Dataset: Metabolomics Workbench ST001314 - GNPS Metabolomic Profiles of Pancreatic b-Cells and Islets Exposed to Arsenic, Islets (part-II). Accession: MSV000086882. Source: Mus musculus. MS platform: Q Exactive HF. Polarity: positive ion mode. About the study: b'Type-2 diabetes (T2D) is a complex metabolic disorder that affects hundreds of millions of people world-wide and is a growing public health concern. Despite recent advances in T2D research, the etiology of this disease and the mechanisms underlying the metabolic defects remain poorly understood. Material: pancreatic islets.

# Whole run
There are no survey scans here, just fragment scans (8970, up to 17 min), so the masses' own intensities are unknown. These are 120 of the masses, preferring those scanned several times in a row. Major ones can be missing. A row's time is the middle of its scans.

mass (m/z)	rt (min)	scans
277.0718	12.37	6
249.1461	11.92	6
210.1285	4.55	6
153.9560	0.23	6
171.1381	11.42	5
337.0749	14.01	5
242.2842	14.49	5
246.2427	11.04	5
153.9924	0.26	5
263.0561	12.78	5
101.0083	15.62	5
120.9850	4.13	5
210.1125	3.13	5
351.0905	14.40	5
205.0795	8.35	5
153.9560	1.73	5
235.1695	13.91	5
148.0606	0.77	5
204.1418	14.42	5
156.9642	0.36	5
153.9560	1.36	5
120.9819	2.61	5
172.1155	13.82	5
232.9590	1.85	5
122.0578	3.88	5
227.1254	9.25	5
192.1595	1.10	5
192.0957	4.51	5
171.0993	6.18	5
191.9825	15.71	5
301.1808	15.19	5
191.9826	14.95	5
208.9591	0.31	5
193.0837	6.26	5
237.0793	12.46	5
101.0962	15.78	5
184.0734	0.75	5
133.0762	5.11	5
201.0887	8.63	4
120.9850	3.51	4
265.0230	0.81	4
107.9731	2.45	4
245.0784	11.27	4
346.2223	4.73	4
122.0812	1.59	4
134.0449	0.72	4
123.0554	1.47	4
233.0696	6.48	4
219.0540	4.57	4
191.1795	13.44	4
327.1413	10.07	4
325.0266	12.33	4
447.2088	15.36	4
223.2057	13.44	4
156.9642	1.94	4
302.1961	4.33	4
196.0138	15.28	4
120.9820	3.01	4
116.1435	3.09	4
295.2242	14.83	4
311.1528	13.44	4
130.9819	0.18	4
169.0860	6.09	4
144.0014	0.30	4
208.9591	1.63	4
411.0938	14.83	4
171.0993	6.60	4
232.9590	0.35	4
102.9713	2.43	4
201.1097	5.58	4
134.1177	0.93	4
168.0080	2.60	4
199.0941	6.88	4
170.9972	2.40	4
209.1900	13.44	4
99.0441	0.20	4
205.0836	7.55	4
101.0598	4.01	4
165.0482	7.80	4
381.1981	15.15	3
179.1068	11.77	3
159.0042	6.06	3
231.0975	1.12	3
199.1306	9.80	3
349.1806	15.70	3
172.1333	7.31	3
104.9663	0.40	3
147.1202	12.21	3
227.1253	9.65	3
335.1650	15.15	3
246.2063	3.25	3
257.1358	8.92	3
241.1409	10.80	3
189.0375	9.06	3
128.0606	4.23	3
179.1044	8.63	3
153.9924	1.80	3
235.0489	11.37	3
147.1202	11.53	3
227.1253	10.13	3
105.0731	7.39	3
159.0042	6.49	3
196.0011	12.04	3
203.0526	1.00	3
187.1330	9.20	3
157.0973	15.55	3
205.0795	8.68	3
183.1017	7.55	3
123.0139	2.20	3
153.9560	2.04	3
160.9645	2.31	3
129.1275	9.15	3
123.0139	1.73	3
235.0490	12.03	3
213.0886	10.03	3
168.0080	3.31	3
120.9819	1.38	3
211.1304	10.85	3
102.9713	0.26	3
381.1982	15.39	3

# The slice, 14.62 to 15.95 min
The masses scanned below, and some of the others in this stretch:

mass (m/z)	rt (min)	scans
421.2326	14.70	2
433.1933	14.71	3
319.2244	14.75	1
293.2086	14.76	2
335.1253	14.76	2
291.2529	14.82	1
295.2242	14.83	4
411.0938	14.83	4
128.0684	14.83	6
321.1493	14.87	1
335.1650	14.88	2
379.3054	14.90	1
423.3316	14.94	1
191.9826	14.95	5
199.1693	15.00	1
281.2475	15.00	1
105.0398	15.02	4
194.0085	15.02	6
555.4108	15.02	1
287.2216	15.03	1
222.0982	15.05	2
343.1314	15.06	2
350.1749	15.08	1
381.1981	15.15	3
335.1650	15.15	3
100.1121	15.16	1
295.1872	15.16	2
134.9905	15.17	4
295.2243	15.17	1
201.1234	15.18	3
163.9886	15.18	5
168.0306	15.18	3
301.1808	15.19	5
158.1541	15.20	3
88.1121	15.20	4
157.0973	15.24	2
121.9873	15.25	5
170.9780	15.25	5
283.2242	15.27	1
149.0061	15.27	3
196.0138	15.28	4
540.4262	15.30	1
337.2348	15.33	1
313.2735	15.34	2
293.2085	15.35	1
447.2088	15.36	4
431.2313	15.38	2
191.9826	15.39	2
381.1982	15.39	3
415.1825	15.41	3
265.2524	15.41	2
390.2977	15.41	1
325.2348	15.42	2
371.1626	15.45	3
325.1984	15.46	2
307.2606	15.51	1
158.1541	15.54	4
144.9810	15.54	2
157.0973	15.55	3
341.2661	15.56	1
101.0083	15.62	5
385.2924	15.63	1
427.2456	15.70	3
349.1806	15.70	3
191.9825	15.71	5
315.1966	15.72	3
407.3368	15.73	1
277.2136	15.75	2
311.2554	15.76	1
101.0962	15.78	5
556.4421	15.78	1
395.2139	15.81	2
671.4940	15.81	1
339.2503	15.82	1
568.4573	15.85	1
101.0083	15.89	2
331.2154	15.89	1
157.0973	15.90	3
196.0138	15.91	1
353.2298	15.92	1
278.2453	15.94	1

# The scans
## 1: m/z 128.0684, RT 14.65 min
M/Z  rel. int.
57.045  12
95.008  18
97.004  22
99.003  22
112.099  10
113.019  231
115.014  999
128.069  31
The ion is C4H11NNaO2+. Another ion of the same compound would help confirm this. Some main peaks are unassigned, so the spectrum may be mixed.

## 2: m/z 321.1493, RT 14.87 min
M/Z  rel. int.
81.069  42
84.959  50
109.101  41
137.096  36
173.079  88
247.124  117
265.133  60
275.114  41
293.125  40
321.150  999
No annotation.

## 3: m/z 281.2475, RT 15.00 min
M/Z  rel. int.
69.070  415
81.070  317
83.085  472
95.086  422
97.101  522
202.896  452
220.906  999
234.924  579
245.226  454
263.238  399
The ion is C18H33O2+.
Peak assignments:
  263.238 = C18H31O+ (loss of H2O)
  245.226 = C18H29+ (loss of 2 H2O)
  97.101 = C7H13+ (loss of C11H20O2)
  95.086 = C7H11+ (loss of C11H22O2)
  83.085 = C6H11+ (loss of C12H22O2)
  81.070 = C6H9+
  69.070 = C5H9+

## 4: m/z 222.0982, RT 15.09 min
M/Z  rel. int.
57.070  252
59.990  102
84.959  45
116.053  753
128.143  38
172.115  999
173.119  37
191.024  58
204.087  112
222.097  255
Tentatively hydroxy N,N-dibutylcarbamodithioate, CCCCN(CCCC)C(=S)SO (C9H19NOS2, [M+H]+).
Candidates for C9H19NOS2 [M+H]+, with the chance of each:
  0.59 hydroxy N,N-dibutylcarbamodithioate, CCCCN(CCCC)C(=S)SO
  0.41 something else
Peak assignments:
  222.097 = precursor
  204.087 = C9H18NS2+ (loss of H2O)
  172.115 = C9H18NS+ (loss of H2OS)
  116.053 = C5H10NS+ (loss of C4H10OS)
  59.990 = CH2NS+ (loss of C8H18OS)
  57.070 = C4H9+ (loss of C5H11NOS2)

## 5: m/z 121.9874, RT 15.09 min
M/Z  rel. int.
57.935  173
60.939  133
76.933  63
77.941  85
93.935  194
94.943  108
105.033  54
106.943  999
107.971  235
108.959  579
Likely inorganic or metal-containing ion.

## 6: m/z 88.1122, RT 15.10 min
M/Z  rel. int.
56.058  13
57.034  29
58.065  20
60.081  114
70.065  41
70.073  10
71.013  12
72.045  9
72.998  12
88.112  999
Likely formula C5H13N ([M+H]+, ion C5H14N+).
Candidates for C5H13N [M+H]+, with the chance of each:
  0.19 N-ethylpropan-1-amine, CCCNCC
  0.10 N,N-Diethylmethylamine, CCN(C)CC
  0.04 N-ethylpropan-2-amine, CCNC(C)C
  0.04 Isoamylamine, CC(C)CCN
  0.04 Pentylamine, CCCCCN
  0.59 something else
Peak assignments:
  88.112 = precursor
  60.081 = C3H10N+ (loss of C2H4)
  58.065 = C3H8N+ (loss of C2H6)

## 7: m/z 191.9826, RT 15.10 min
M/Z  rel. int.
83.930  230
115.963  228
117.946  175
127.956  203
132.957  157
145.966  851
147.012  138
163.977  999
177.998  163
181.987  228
Likely inorganic or metal-containing ion.

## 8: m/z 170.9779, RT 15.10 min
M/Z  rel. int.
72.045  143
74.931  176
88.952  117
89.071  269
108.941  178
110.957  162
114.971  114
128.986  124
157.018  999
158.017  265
Mass differences fit C2H4O2 to 110.957.

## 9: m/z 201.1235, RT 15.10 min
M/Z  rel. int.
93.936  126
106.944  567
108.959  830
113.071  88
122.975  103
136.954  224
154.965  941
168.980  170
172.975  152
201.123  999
Likely inorganic or metal-containing ion.

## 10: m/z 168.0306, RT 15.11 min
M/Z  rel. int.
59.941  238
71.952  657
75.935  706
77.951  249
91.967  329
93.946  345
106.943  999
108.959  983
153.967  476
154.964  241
Likely inorganic or metal-containing ion.

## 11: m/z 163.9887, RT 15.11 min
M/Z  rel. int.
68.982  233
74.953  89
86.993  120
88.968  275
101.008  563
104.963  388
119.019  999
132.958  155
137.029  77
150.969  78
Likely inorganic or metal-containing ion.

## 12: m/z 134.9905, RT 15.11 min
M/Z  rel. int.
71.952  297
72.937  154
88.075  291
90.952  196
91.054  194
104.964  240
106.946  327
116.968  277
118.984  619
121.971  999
Likely inorganic or metal-containing ion.

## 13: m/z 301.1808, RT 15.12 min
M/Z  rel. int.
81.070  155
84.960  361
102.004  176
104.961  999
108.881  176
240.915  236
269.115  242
Tentative composition C19H25O3+. This scan alone may not settle the call.

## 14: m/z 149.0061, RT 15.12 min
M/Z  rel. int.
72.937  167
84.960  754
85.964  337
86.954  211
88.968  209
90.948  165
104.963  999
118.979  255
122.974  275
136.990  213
Likely inorganic or metal-containing ion.

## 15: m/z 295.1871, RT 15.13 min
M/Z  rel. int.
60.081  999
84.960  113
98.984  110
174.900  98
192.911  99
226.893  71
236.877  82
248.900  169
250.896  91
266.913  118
Tentative composition C12H27N2O6+. The call may need more than this one scan.
Candidates for C12H23NO6 [M+NH4]+, with the chance of each:
  0.06 CCC(C)OC1OC(CO)C(O)C(O)C1NC(C)=O
  0.06 CCCCOC1OC(CO)C(O)C(O)C1NC(C)=O
  0.05 tert-Butyl 2-acetamido-2-deoxy-b-glucopyranoside, CC(=O)NC1C(OC(C)(C)C)OC(CO)C(O)C1O
  0.83 something else
Peak assignments:
  60.081 = C3H10N+

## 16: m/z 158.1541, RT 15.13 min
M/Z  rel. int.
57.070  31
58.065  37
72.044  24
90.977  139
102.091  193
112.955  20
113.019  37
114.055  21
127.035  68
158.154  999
Tentative composition C9H20NO+.
Peak assignments:
  158.154 = precursor
  102.091 = C5H12NO+ (loss of C4H8)
  72.044 = C3H6NO+ (loss of C6H14)
  58.065 = C3H8N+ (loss of C6H12O)
  57.070 = C4H9+ (loss of C5H11NO)

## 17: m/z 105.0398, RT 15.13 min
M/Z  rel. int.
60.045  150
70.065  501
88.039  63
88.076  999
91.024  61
Unknown.

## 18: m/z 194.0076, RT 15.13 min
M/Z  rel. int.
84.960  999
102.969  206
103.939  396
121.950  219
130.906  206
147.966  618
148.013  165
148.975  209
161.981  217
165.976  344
Likely inorganic or metal-containing ion.

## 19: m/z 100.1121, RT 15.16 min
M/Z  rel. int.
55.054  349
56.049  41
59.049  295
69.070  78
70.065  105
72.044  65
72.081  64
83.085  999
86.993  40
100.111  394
Tentatively Cyclohexylamine, NC1CCCCC1 (C6H13N, [M+H]+). Likely class: Organonitrogen compounds.
Candidates for C6H13N [M+H]+, with the chance of each:
  0.60 Cyclohexylamine, NC1CCCCC1
  0.40 something else
Peak assignments:
  100.111 = precursor
  83.085 = C6H11+ (loss of NH3)
  72.081 = C4H10N+ (loss of C2H4)
  70.065 = C4H8N+ (loss of C2H6)
  69.070 = C5H9+ (loss of CH5N)
  56.049 = C3H6N+ (loss of C3H8)
  55.054 = C4H7+ (loss of C2H7N)

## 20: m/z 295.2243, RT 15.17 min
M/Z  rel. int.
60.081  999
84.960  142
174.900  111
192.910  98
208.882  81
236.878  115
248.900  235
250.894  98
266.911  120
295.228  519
Unassigned.

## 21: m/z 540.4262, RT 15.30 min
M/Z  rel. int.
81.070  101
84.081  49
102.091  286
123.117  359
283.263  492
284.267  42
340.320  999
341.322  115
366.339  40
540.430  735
Ranked ion formulas (unconfirmed): C31H58NO6+ 0.84. If C31H58NO6+: assigned product ions: 340.320 C21H42NO2+, 283.263 C18H35O2+, 123.117 C9H15+, 81.070 C6H9+.

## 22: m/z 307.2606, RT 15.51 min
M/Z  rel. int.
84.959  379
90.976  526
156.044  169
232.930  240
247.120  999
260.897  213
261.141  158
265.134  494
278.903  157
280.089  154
Unknown.

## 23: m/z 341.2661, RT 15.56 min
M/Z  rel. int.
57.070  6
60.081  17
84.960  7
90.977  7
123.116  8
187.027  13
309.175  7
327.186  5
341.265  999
The ion is C18H38NaO4+. Another ion of the same compound would help confirm this.

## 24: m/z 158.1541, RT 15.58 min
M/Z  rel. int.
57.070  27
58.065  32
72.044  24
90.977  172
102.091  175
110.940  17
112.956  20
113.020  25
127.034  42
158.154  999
Tentative composition C9H20NO+.

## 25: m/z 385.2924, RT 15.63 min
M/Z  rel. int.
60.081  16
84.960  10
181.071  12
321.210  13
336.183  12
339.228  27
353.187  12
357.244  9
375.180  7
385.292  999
The ion is C20H42NaO5+. Another ion of the same compound would help confirm this.

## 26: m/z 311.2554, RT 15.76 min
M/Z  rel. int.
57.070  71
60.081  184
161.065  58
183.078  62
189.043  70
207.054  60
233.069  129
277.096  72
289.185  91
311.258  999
Unknown.

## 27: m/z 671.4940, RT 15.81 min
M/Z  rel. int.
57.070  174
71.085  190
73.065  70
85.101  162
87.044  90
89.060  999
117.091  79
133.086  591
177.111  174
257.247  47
[M+H]+ of C34H70O12; a weak lead is CCCCCCCCCCCCOCCOCCOCCOCCOCCOCCOCCOCCOCCOCCOCCO or something close to it. Likely class: Organooxygen compounds.
Peak assignments:
  257.247 = C16H33O2+
  177.111 = C8H17O4+
  133.086 = C6H13O3+
  117.091 = C6H13O2+
  89.060 = C4H9O2+
  87.044 = C4H7O2+
  85.101 = C6H13+
  73.065 = C4H9O+
  71.085 = C5H11+
  57.070 = C4H9+

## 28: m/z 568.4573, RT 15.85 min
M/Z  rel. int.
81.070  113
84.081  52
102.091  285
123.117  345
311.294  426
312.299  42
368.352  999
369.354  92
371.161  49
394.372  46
Ranked ion formulas (unconfirmed): C33H62NO6+ 0.85. If C33H62NO6+: fragments: 368.352 C23H46NO2+, 311.294 C20H39O2+, 123.117 C9H15+, 81.070 C6H9+.

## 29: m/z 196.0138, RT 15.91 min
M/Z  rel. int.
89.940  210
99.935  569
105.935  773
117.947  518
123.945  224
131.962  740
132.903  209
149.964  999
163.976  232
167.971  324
Likely inorganic or metal-containing ion.

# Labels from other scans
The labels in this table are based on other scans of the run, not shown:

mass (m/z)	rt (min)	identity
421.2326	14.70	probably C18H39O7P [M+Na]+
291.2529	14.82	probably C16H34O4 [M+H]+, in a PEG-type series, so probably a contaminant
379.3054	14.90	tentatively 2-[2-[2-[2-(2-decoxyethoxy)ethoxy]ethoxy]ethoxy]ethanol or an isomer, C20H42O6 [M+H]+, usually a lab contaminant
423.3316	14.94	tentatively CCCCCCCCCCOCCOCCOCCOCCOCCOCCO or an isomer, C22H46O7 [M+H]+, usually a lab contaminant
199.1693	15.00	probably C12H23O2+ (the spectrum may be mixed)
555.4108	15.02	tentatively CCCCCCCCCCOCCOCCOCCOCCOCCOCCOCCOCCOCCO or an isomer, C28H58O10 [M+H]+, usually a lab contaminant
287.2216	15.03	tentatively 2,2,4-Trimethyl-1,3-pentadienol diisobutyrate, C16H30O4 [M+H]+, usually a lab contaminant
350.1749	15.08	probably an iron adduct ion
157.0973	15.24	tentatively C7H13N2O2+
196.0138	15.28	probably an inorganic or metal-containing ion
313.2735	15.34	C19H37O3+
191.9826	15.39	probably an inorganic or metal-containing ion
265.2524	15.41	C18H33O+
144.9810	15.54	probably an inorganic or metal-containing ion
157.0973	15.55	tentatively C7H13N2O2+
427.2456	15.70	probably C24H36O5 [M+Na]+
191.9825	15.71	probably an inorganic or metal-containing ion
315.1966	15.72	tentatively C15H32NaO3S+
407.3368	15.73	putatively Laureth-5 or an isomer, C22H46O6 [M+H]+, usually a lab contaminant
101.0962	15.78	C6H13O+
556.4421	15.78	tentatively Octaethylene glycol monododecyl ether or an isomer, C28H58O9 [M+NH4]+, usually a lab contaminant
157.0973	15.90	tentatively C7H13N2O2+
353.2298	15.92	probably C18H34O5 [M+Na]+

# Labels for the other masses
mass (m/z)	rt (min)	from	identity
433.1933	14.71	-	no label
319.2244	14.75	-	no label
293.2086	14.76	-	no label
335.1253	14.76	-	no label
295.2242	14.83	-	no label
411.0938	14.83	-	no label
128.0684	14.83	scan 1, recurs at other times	probably C4H11NNaO2+ (the spectrum may be mixed) (perhaps background, or a peak's tail)
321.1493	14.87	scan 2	no label
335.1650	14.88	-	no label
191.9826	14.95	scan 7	probably an inorganic or metal-containing ion
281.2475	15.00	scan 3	C18H33O2+
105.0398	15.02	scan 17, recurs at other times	no label (perhaps background, or a peak's tail)
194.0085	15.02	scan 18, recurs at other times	probably an inorganic or metal-containing ion (perhaps background, or a peak's tail)
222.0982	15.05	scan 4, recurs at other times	tentatively hydroxy N,N-dibutylcarbamodithioate, C9H19NOS2 [M+H]+, usually a lab contaminant (perhaps background, or a peak's tail)
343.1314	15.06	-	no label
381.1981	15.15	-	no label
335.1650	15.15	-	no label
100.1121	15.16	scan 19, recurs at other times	tentatively Cyclohexylamine, C6H13N [M+H]+, usually a lab contaminant (perhaps background, or a peak's tail)
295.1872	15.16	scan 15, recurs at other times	tentatively C12H27N2O6+ (perhaps background, or a peak's tail)
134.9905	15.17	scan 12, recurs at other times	probably an inorganic or metal-containing ion (perhaps background, or a peak's tail)
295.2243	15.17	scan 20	no label
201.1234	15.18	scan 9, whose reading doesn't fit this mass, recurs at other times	no label (perhaps background, or a peak's tail)
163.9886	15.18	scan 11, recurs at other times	probably an inorganic or metal-containing ion (perhaps background, or a peak's tail)
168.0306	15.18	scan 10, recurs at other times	probably an inorganic or metal-containing ion (perhaps background, or a peak's tail)
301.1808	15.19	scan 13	tentatively C19H25O3+
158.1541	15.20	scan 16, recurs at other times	tentatively C9H20NO+ (perhaps background, or a peak's tail)
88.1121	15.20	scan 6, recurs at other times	probably C5H13N [M+H]+ (perhaps background, or a peak's tail)
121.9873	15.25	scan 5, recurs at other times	probably an inorganic or metal-containing ion (perhaps background, or a peak's tail)
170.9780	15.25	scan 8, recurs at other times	no label (perhaps background, or a peak's tail)
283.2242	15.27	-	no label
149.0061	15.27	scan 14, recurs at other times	probably an inorganic or metal-containing ion (perhaps background, or a peak's tail)
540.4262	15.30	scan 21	no label
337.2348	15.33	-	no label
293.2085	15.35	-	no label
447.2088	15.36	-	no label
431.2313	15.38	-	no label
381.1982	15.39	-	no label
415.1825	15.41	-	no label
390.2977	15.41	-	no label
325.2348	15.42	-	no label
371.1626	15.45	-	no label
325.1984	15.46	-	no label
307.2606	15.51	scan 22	no label
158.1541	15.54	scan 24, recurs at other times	tentatively C9H20NO+ (perhaps background, or a peak's tail)
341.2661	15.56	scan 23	probably C18H38NaO4+
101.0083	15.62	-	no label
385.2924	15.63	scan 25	probably C20H42NaO5+
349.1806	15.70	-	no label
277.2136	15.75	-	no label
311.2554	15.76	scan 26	no label
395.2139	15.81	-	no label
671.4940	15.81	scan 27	tentatively CCCCCCCCCCCCOCCOCCOCCOCCOCCOCCOCCOCCOCCOCCOCCO or an isomer, C34H70O12 [M+H]+, usually a lab contaminant
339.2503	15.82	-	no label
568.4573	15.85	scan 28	no label
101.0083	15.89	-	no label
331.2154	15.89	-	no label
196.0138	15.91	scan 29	probably an inorganic or metal-containing ion
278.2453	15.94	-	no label